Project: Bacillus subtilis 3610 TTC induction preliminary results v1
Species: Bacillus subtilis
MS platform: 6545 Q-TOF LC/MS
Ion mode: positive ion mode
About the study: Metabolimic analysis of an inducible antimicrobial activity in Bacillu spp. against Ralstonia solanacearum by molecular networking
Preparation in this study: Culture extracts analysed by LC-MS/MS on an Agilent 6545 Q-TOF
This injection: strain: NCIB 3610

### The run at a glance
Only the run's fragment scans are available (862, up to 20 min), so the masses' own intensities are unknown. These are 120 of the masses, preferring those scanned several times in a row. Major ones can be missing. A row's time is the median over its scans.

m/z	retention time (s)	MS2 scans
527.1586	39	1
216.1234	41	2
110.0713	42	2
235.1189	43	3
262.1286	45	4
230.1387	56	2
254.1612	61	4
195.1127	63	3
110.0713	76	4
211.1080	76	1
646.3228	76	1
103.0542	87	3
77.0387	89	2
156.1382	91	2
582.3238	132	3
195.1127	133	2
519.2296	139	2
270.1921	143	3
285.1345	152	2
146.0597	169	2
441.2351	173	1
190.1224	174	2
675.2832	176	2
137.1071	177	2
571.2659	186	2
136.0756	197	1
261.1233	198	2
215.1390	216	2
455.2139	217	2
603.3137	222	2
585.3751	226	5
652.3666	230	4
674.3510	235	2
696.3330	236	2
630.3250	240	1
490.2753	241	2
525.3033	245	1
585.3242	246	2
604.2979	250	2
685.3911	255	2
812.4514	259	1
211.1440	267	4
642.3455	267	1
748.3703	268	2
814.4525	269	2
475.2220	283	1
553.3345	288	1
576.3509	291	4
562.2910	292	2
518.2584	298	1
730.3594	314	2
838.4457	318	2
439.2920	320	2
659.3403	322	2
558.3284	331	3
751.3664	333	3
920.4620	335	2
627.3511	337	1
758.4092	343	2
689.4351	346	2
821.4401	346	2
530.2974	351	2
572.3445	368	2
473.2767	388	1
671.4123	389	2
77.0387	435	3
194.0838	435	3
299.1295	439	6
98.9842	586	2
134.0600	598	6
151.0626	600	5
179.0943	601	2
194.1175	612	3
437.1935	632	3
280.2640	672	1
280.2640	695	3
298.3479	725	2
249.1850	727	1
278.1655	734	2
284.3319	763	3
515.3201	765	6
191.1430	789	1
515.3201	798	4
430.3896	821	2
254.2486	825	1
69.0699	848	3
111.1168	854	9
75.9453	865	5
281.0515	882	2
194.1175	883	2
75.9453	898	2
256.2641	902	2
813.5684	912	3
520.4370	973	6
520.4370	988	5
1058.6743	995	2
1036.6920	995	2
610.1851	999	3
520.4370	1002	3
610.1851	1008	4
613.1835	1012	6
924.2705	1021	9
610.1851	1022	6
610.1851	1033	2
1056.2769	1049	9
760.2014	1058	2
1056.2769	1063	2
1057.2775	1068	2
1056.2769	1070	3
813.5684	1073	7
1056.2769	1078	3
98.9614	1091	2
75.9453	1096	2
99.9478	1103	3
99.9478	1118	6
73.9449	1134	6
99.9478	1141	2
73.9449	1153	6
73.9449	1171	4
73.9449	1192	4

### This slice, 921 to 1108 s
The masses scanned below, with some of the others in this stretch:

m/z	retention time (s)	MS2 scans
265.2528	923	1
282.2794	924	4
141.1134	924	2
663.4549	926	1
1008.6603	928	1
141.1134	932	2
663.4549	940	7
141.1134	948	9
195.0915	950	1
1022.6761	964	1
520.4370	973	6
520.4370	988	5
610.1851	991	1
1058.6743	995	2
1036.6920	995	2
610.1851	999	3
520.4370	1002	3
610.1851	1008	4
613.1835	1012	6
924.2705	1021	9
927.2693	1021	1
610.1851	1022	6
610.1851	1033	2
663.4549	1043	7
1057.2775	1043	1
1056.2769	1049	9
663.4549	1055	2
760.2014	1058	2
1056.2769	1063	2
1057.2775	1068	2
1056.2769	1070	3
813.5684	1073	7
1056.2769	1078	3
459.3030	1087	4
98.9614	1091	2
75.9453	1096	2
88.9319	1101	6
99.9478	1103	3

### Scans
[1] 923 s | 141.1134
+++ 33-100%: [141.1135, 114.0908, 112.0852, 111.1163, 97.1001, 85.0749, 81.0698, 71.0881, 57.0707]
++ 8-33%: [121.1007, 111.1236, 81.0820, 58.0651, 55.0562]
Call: Ion formula C6H13N4+; adduct and structure open.

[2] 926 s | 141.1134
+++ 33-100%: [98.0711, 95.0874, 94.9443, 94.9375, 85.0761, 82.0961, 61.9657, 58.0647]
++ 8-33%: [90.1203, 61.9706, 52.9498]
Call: Tentatively Methenamine, C1N2CN3CN1CN(C2)C3 (C6H12N4, [M+H]+). Some main peaks are unassigned, so the spectrum may be mixed.

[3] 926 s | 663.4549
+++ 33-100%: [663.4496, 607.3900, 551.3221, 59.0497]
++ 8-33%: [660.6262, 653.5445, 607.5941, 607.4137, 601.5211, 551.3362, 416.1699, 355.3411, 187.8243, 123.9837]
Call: [M+H]+ of C42H63O4P; a weak lead is Tris(2,4-di-tert-butylphenyl)phosphate, CC(C)(C)c1ccc(OP(=O)(Oc2ccc(C(C)(C)C)cc2C(C)(C)C)Oc2ccc(C(C)(C)C)cc2C(C)(C)C)c(C(C)(C)C)c1 or something close to it.

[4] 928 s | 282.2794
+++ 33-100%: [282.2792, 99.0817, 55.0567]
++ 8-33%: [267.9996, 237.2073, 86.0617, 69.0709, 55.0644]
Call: Ion formula C18H36NO+; adduct and structure open. This scan alone may not settle the call.

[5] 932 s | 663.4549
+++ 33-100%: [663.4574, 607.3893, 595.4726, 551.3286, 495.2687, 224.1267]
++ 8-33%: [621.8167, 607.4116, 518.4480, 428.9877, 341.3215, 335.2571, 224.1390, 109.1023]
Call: [M+H]+ of C42H63O4P; a weak lead is Tris(2,4-di-tert-butylphenyl)phosphate, CC(C)(C)c1ccc(OP(=O)(Oc2ccc(C(C)(C)C)cc2C(C)(C)C)Oc2ccc(C(C)(C)C)cc2C(C)(C)C)c(C(C)(C)C)c1 or something close to it.

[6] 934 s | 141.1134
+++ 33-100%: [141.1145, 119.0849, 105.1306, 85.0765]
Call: Likely formula C6H12N4 ([M+H]+, ion C6H13N4+).

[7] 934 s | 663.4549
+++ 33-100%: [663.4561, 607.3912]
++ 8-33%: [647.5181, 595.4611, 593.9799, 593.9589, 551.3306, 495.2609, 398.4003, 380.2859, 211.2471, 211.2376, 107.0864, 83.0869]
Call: [M+H]+ of C42H63O4P; a weak lead is Tris(2,4-di-tert-butylphenyl)phosphate, CC(C)(C)c1ccc(OP(=O)(Oc2ccc(C(C)(C)C)cc2C(C)(C)C)Oc2ccc(C(C)(C)C)cc2C(C)(C)C)c(C(C)(C)C)c1 or something close to it.

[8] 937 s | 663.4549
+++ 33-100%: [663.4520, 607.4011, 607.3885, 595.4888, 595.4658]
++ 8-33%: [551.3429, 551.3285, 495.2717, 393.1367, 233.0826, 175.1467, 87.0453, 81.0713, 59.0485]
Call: Tentative composition C42H64O4P+. This scan alone may not settle the call.

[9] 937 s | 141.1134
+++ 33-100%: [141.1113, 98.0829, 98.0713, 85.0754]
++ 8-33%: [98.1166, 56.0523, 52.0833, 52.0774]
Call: Tentatively Methenamine, C1N2CN3CN1CN(C2)C3 (C6H12N4, [M+H]+). Estimated probability 0.62.
Peaks: 85.0754 C4H9N2+ (C2H4N2 lost) | 98.0713 C4H8N3+ (C2H5N lost)
Chance of each structure for C6H12N4 [M+H]+: 0.62 Methenamine, C1N2CN3CN1CN(C2)C3 | 0.05 1,3,4,6-tetramethyl-1,2,4,5-tetrazine, CC1=NN(C)C(C)=NN1C | 0.33 not listed

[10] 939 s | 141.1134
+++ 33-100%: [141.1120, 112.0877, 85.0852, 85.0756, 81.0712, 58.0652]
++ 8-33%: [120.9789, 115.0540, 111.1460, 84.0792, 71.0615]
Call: [M+H]+ of C6H12N4; probably Methenamine, C1N2CN3CN1CN(C2)C3 or a near isomer. This scan alone may not settle the call. Estimated probability 0.73.
Peaks: 58.0652 C3H8N+ (C3H5N3 lost) | 85.0756 C4H9N2+ (C2H4N2 lost) | 112.0877 C5H10N3+ (CH3N lost) | 141.1120 precursor
Chance of each structure for C6H12N4 [M+H]+: 0.19 Methenamine, C1N2CN3CN1CN(C2)C3 | 0.81 not listed

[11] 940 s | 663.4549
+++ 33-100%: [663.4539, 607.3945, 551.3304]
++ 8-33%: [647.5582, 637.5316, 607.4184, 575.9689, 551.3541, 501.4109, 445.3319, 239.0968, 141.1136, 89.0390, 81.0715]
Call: Tentative composition C42H64O4P+.

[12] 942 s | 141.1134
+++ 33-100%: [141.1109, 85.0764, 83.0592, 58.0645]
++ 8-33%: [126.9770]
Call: Likely formula C6H12N4 ([M+H]+, ion C6H13N4+).

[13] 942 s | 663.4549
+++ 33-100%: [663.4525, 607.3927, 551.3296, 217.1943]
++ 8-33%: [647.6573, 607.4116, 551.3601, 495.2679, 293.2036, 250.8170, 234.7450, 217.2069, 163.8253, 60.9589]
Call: Likely formula C42H63O4P ([M+H]+, ion C42H64O4P+). Estimated probability 0.89. Class: Organic phosphoric acids and derivatives.
Peaks: 217.1943 C16H25+ | 495.2679 C30H40O4P+ (C12H24 lost) | 551.3296 C34H48O4P+ (C8H16 lost) | 607.3927 C38H56O4P+ (C4H8 lost) | 663.4525 precursor
Chance of each structure for C42H63O4P [M+H]+: 0.43 Tris(2,4-di-tert-butylphenyl)phosphate, CC(C)(C)c1ccc(OP(=O)(Oc2ccc(C(C)(C)C)cc2C(C)(C)C)Oc2ccc(C(C)(C)C)cc2C(C)(C)C)c(C(C)(C)C)c1 | 0.57 not listed

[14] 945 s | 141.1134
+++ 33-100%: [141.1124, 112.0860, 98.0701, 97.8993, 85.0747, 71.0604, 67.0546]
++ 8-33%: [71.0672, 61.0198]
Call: Likely Methenamine, C1N2CN3CN1CN(C2)C3 (C6H12N4, [M+H]+). Estimated probability 0.84. Class: Diazinanes. This scan alone may not settle the call.
Peaks: 71.0604 C3H7N2+ (C3H6N2 lost) | 112.0860 C5H10N3+ (CH3N lost) | 141.1124 precursor
Chance of each structure for C6H12N4 [M+H]+: 0.84 Methenamine, C1N2CN3CN1CN(C2)C3 | 0.16 not listed

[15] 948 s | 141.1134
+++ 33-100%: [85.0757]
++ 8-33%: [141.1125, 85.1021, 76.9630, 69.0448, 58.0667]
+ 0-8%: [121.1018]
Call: [M+H]+ of C6H12N4; a weak lead is Methenamine, C1N2CN3CN1CN(C2)C3 or something close to it. Estimated probability 0.64.
Peaks: 69.0448 C3H5N2+ (C3H8N2 lost) | 85.0757 C4H9N2+ (C2H4N2 lost) | 141.1125 precursor
Chance of each structure for C6H12N4 [M+H]+: 0.31 Methenamine, C1N2CN3CN1CN(C2)C3 | 0.69 not listed

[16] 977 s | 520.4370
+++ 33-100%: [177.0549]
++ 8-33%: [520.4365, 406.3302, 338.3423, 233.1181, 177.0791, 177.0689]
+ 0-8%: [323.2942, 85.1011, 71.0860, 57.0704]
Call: Likely formula C32H54O4 ([M+NH4]+, ion C32H58NO4+). Estimated probability 0.94.
Peaks: 57.0704 C4H9+ | 71.0860 C5H11+ | 85.1011 C6H13+ | 177.0549 C10H9O3+ | 177.0689 C14H9+ | 177.0791 C10H11NO2+• | 233.1181 C14H17O3+ | 323.2942 C21H39O2+ (C11H19NO2 lost) | 338.3423 C22H44NO+ (C10H14O3 lost) | 406.3302 C25H44NO3+ (C7H14O lost) | 520.4365 precursor

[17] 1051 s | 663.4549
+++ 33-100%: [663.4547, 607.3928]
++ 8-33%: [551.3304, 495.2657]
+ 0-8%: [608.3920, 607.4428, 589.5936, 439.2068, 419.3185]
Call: Likely Tris(2,4-di-tert-butylphenyl)phosphate, CC(C)(C)c1ccc(OP(=O)(Oc2ccc(C(C)(C)C)cc2C(C)(C)C)Oc2ccc(C(C)(C)C)cc2C(C)(C)C)c(C(C)(C)C)c1 (C42H63O4P, [M+H]+). Estimated probability 0.76. Class: Organic phosphoric acids and derivatives.
Peaks: 495.2657 C30H40O4P+ (C12H24 lost) | 551.3304 C34H48O4P+ (C8H16 lost) | 607.3928 C38H56O4P+ (C4H8 lost) | 663.4547 precursor
Chance of each structure for C42H63O4P [M+H]+: 0.76 Tris(2,4-di-tert-butylphenyl)phosphate, CC(C)(C)c1ccc(OP(=O)(Oc2ccc(C(C)(C)C)cc2C(C)(C)C)Oc2ccc(C(C)(C)C)cc2C(C)(C)C)c(C(C)(C)C)c1 | 0.24 not listed

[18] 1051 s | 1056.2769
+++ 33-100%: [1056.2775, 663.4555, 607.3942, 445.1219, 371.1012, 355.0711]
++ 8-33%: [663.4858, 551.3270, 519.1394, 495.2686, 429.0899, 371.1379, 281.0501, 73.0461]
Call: Likely siloxane background ion. This scan alone may not settle the call. Estimated probability 0.93.

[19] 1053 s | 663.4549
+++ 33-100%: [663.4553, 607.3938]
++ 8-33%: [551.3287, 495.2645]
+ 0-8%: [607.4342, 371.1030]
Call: Tentatively Tris(2,4-di-tert-butylphenyl)phosphate, CC(C)(C)c1ccc(OP(=O)(Oc2ccc(C(C)(C)C)cc2C(C)(C)C)Oc2ccc(C(C)(C)C)cc2C(C)(C)C)c(C(C)(C)C)c1 (C42H63O4P, [M+H]+). Estimated probability 0.59. Class: Organic phosphoric acids and derivatives.
Peaks: 495.2645 C30H40O4P+ (C12H24 lost) | 551.3287 C34H48O4P+ (C8H16 lost) | 607.3938 C38H56O4P+ (C4H8 lost) | 663.4553 precursor
Chance of each structure for C42H63O4P [M+H]+: 0.59 Tris(2,4-di-tert-butylphenyl)phosphate, CC(C)(C)c1ccc(OP(=O)(Oc2ccc(C(C)(C)C)cc2C(C)(C)C)Oc2ccc(C(C)(C)C)cc2C(C)(C)C)c(C(C)(C)C)c1 | 0.04 tris[3,5-di(butan-2-yl)phenyl] phosphate, CCC(C)c1cc(OP(=O)(Oc2cc(C(C)CC)cc(C(C)CC)c2)Oc2cc(C(C)CC)cc(C(C)CC)c2)cc(C(C)CC)c1 | 0.04 CC(C)(C)c1cc(OP(=O)(Oc2ccc(C(C)(C)C)cc2C(C)(C)C)Oc2ccc(C(C)(C)C)cc2C(C)(C)C)cc(C(C)(C)C)c1 | 0.33 not listed

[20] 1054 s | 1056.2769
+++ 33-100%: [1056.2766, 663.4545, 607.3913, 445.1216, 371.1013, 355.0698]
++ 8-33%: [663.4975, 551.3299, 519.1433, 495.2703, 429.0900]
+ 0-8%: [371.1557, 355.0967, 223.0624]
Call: Likely siloxane background ion. This scan alone may not settle the call. Estimated probability 0.93.

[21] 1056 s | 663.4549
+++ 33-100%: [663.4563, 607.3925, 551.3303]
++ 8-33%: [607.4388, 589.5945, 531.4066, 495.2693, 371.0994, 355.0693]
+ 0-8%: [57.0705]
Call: Tentatively Tris(2,4-di-tert-butylphenyl)phosphate, CC(C)(C)c1ccc(OP(=O)(Oc2ccc(C(C)(C)C)cc2C(C)(C)C)Oc2ccc(C(C)(C)C)cc2C(C)(C)C)c(C(C)(C)C)c1 (C42H63O4P, [M+H]+). Estimated probability 0.55. Class: Organic phosphoric acids and derivatives. This scan alone may not settle the call.
Peaks: 57.0705 C4H9+ | 551.3303 C34H48O4P+ (C8H16 lost) | 607.3925 C38H56O4P+ (C4H8 lost) | 663.4563 precursor
Chance of each structure for C42H63O4P [M+H]+: 0.55 Tris(2,4-di-tert-butylphenyl)phosphate, CC(C)(C)c1ccc(OP(=O)(Oc2ccc(C(C)(C)C)cc2C(C)(C)C)Oc2ccc(C(C)(C)C)cc2C(C)(C)C)c(C(C)(C)C)c1 | 0.04 tris[3,5-di(butan-2-yl)phenyl] phosphate, CCC(C)c1cc(OP(=O)(Oc2cc(C(C)CC)cc(C(C)CC)c2)Oc2cc(C(C)CC)cc(C(C)CC)c2)cc(C(C)CC)c1 | 0.04 CC(C)(C)c1cc(OP(=O)(Oc2ccc(C(C)(C)C)cc2C(C)(C)C)Oc2ccc(C(C)(C)C)cc2C(C)(C)C)cc(C(C)(C)C)c1 | 0.37 not listed

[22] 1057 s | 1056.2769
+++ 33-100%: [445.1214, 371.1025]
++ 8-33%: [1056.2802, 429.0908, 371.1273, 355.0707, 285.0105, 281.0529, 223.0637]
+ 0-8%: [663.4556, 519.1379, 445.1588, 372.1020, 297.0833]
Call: Likely siloxane background ion. Estimated probability 0.95.

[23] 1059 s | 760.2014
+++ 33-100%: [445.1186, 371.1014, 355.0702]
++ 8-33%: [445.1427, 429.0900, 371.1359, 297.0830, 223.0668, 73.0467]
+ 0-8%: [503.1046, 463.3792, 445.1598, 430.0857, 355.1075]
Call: Likely siloxane background ion. Estimated probability 0.95.

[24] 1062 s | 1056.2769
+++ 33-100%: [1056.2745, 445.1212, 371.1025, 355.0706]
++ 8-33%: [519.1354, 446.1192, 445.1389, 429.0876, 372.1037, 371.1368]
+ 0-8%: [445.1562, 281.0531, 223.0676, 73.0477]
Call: Likely siloxane background ion. This scan alone may not settle the call. Estimated probability 0.93.

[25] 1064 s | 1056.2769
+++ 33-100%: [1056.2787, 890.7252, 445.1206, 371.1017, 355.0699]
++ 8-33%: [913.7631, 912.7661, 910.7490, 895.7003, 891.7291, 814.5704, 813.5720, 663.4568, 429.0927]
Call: Likely siloxane background ion. This scan alone may not settle the call. Estimated probability 0.93.

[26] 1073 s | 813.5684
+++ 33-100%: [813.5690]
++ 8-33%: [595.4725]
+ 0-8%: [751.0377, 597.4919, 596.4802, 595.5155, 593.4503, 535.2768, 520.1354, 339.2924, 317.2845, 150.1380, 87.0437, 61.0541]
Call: Not annotated.

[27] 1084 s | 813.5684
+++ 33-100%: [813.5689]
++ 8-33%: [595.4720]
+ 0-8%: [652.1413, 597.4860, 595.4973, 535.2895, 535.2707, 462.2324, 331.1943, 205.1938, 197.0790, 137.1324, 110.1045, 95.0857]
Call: No annotation.

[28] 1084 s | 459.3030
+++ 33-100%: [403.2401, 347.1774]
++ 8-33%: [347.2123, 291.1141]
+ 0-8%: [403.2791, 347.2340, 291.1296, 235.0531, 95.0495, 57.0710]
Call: Tentative composition C28H44O3P+. Estimated probability 0.78. Class: Benzene and substituted derivatives.
Peaks: 291.1141 C16H20O3P+ (C12H24 lost) | 347.1774 C20H28O3P+ (C8H16 lost) | 403.2401 C24H36O3P+ (C4H8 lost)
Chance of each structure for C28H43O3P [M+H]+: 0.45 bis(2,4-ditert-butylphenyl) hydrogen phosphite, CC(C)(C)c1ccc(OP(O)Oc2ccc(C(C)(C)C)cc2C(C)(C)C)c(C(C)(C)C)c1 | 0.55 not listed

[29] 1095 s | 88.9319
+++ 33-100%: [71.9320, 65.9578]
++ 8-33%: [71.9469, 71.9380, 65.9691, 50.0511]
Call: Likely inorganic or metal-containing ion. This scan alone may not settle the call. Estimated probability 0.76.

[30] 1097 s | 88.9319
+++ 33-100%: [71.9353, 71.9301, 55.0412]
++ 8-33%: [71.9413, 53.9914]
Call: Likely inorganic or metal-containing ion. This scan alone may not settle the call. Estimated probability 0.78.

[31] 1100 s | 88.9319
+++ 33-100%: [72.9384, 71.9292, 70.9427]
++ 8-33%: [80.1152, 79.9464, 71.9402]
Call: Likely inorganic or metal-containing ion. Estimated probability 0.80.

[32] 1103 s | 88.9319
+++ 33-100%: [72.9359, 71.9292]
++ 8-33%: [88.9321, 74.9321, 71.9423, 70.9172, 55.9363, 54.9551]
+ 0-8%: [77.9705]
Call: Likely inorganic or metal-containing ion. Estimated probability 0.80.

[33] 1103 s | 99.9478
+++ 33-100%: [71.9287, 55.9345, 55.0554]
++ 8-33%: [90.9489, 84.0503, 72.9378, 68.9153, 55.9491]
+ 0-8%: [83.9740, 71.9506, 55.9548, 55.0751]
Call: Likely inorganic or metal-containing ion. Estimated probability 0.80.

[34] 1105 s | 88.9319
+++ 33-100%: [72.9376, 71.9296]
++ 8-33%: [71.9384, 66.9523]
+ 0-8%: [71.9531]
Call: Likely inorganic or metal-containing ion. Estimated probability 0.80.

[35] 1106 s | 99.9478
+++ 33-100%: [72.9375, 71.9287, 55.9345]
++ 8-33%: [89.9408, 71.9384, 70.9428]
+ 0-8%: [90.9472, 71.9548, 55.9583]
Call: Likely inorganic or metal-containing ion. Estimated probability 0.80.

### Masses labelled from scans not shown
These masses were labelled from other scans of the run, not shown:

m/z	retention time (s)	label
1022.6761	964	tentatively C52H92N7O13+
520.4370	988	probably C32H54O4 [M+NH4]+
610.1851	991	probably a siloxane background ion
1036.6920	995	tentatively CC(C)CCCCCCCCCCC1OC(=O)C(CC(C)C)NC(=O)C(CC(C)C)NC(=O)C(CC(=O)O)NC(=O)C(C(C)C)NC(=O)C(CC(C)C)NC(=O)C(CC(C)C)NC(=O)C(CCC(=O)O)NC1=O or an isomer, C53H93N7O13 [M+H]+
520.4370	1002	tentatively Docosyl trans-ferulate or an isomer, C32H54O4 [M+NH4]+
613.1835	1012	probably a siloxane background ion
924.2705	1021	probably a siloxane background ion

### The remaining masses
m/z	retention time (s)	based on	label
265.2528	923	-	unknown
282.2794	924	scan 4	probably C18H36NO+
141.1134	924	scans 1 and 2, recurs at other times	tentatively Methenamine, C6H12N4 [M+H]+ (the spectrum may be mixed), usually a lab contaminant (perhaps background, or a peak's tail)
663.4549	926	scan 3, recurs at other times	tentatively Tris(2,4-di-tert-butylphenyl)phosphate or an isomer, C42H63O4P [M+H]+, usually a lab contaminant (perhaps background, or a peak's tail)
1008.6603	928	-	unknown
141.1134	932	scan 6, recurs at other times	probably C6H12N4 [M+H]+ (perhaps background, or a peak's tail)
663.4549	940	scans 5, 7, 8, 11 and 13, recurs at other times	tentatively Tris(2,4-di-tert-butylphenyl)phosphate or an isomer, C42H63O4P [M+H]+, usually a lab contaminant (perhaps background, or a peak's tail)
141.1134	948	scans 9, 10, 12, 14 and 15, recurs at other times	likely Methenamine or an isomer, C6H12N4 [M+H]+, usually a lab contaminant (perhaps background, or a peak's tail)
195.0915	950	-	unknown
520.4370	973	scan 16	probably C32H54O4 [M+NH4]+
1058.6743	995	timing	probably [M+Na]+ of the molecule that gives 1036.6920 (C53H93N7O13)
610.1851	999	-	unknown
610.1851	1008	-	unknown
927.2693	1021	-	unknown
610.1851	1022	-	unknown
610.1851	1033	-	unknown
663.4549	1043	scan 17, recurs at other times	likely Tris(2,4-di-tert-butylphenyl)phosphate, C42H63O4P [M+H]+, usually a lab contaminant (perhaps background, or a peak's tail)
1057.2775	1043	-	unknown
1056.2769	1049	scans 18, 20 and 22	probably a siloxane background ion
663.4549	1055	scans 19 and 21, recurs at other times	tentatively Tris(2,4-di-tert-butylphenyl)phosphate, C42H63O4P [M+H]+, usually a lab contaminant (perhaps background, or a peak's tail)
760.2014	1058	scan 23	probably a siloxane background ion
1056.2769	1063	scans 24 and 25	probably a siloxane background ion
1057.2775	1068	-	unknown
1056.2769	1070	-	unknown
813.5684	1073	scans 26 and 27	unknown
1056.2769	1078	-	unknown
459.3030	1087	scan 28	tentatively C28H44O3P+
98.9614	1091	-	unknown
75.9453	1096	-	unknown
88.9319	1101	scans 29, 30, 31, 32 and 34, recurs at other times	probably an inorganic or metal-containing ion (perhaps background, or a peak's tail)
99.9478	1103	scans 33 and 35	probably an inorganic or metal-containing ion

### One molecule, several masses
- At 995 s, 2 masses probably come from one molecule, tentatively CC(C)CCCCCCCCCCC1OC(=O)C(CC(C)C)NC(=O)C(CC(C)C)NC(=O)C(CC(=O)O)NC(=O)C(C(C)C)NC(=O)C(CC(C)C)NC(=O)C(CC(C)C)NC(=O)C(CCC(=O)O)NC1=O or an isomer (C53H93N7O13): 1036.6920 [M+H]+ and 1058.6743 [M+Na]+.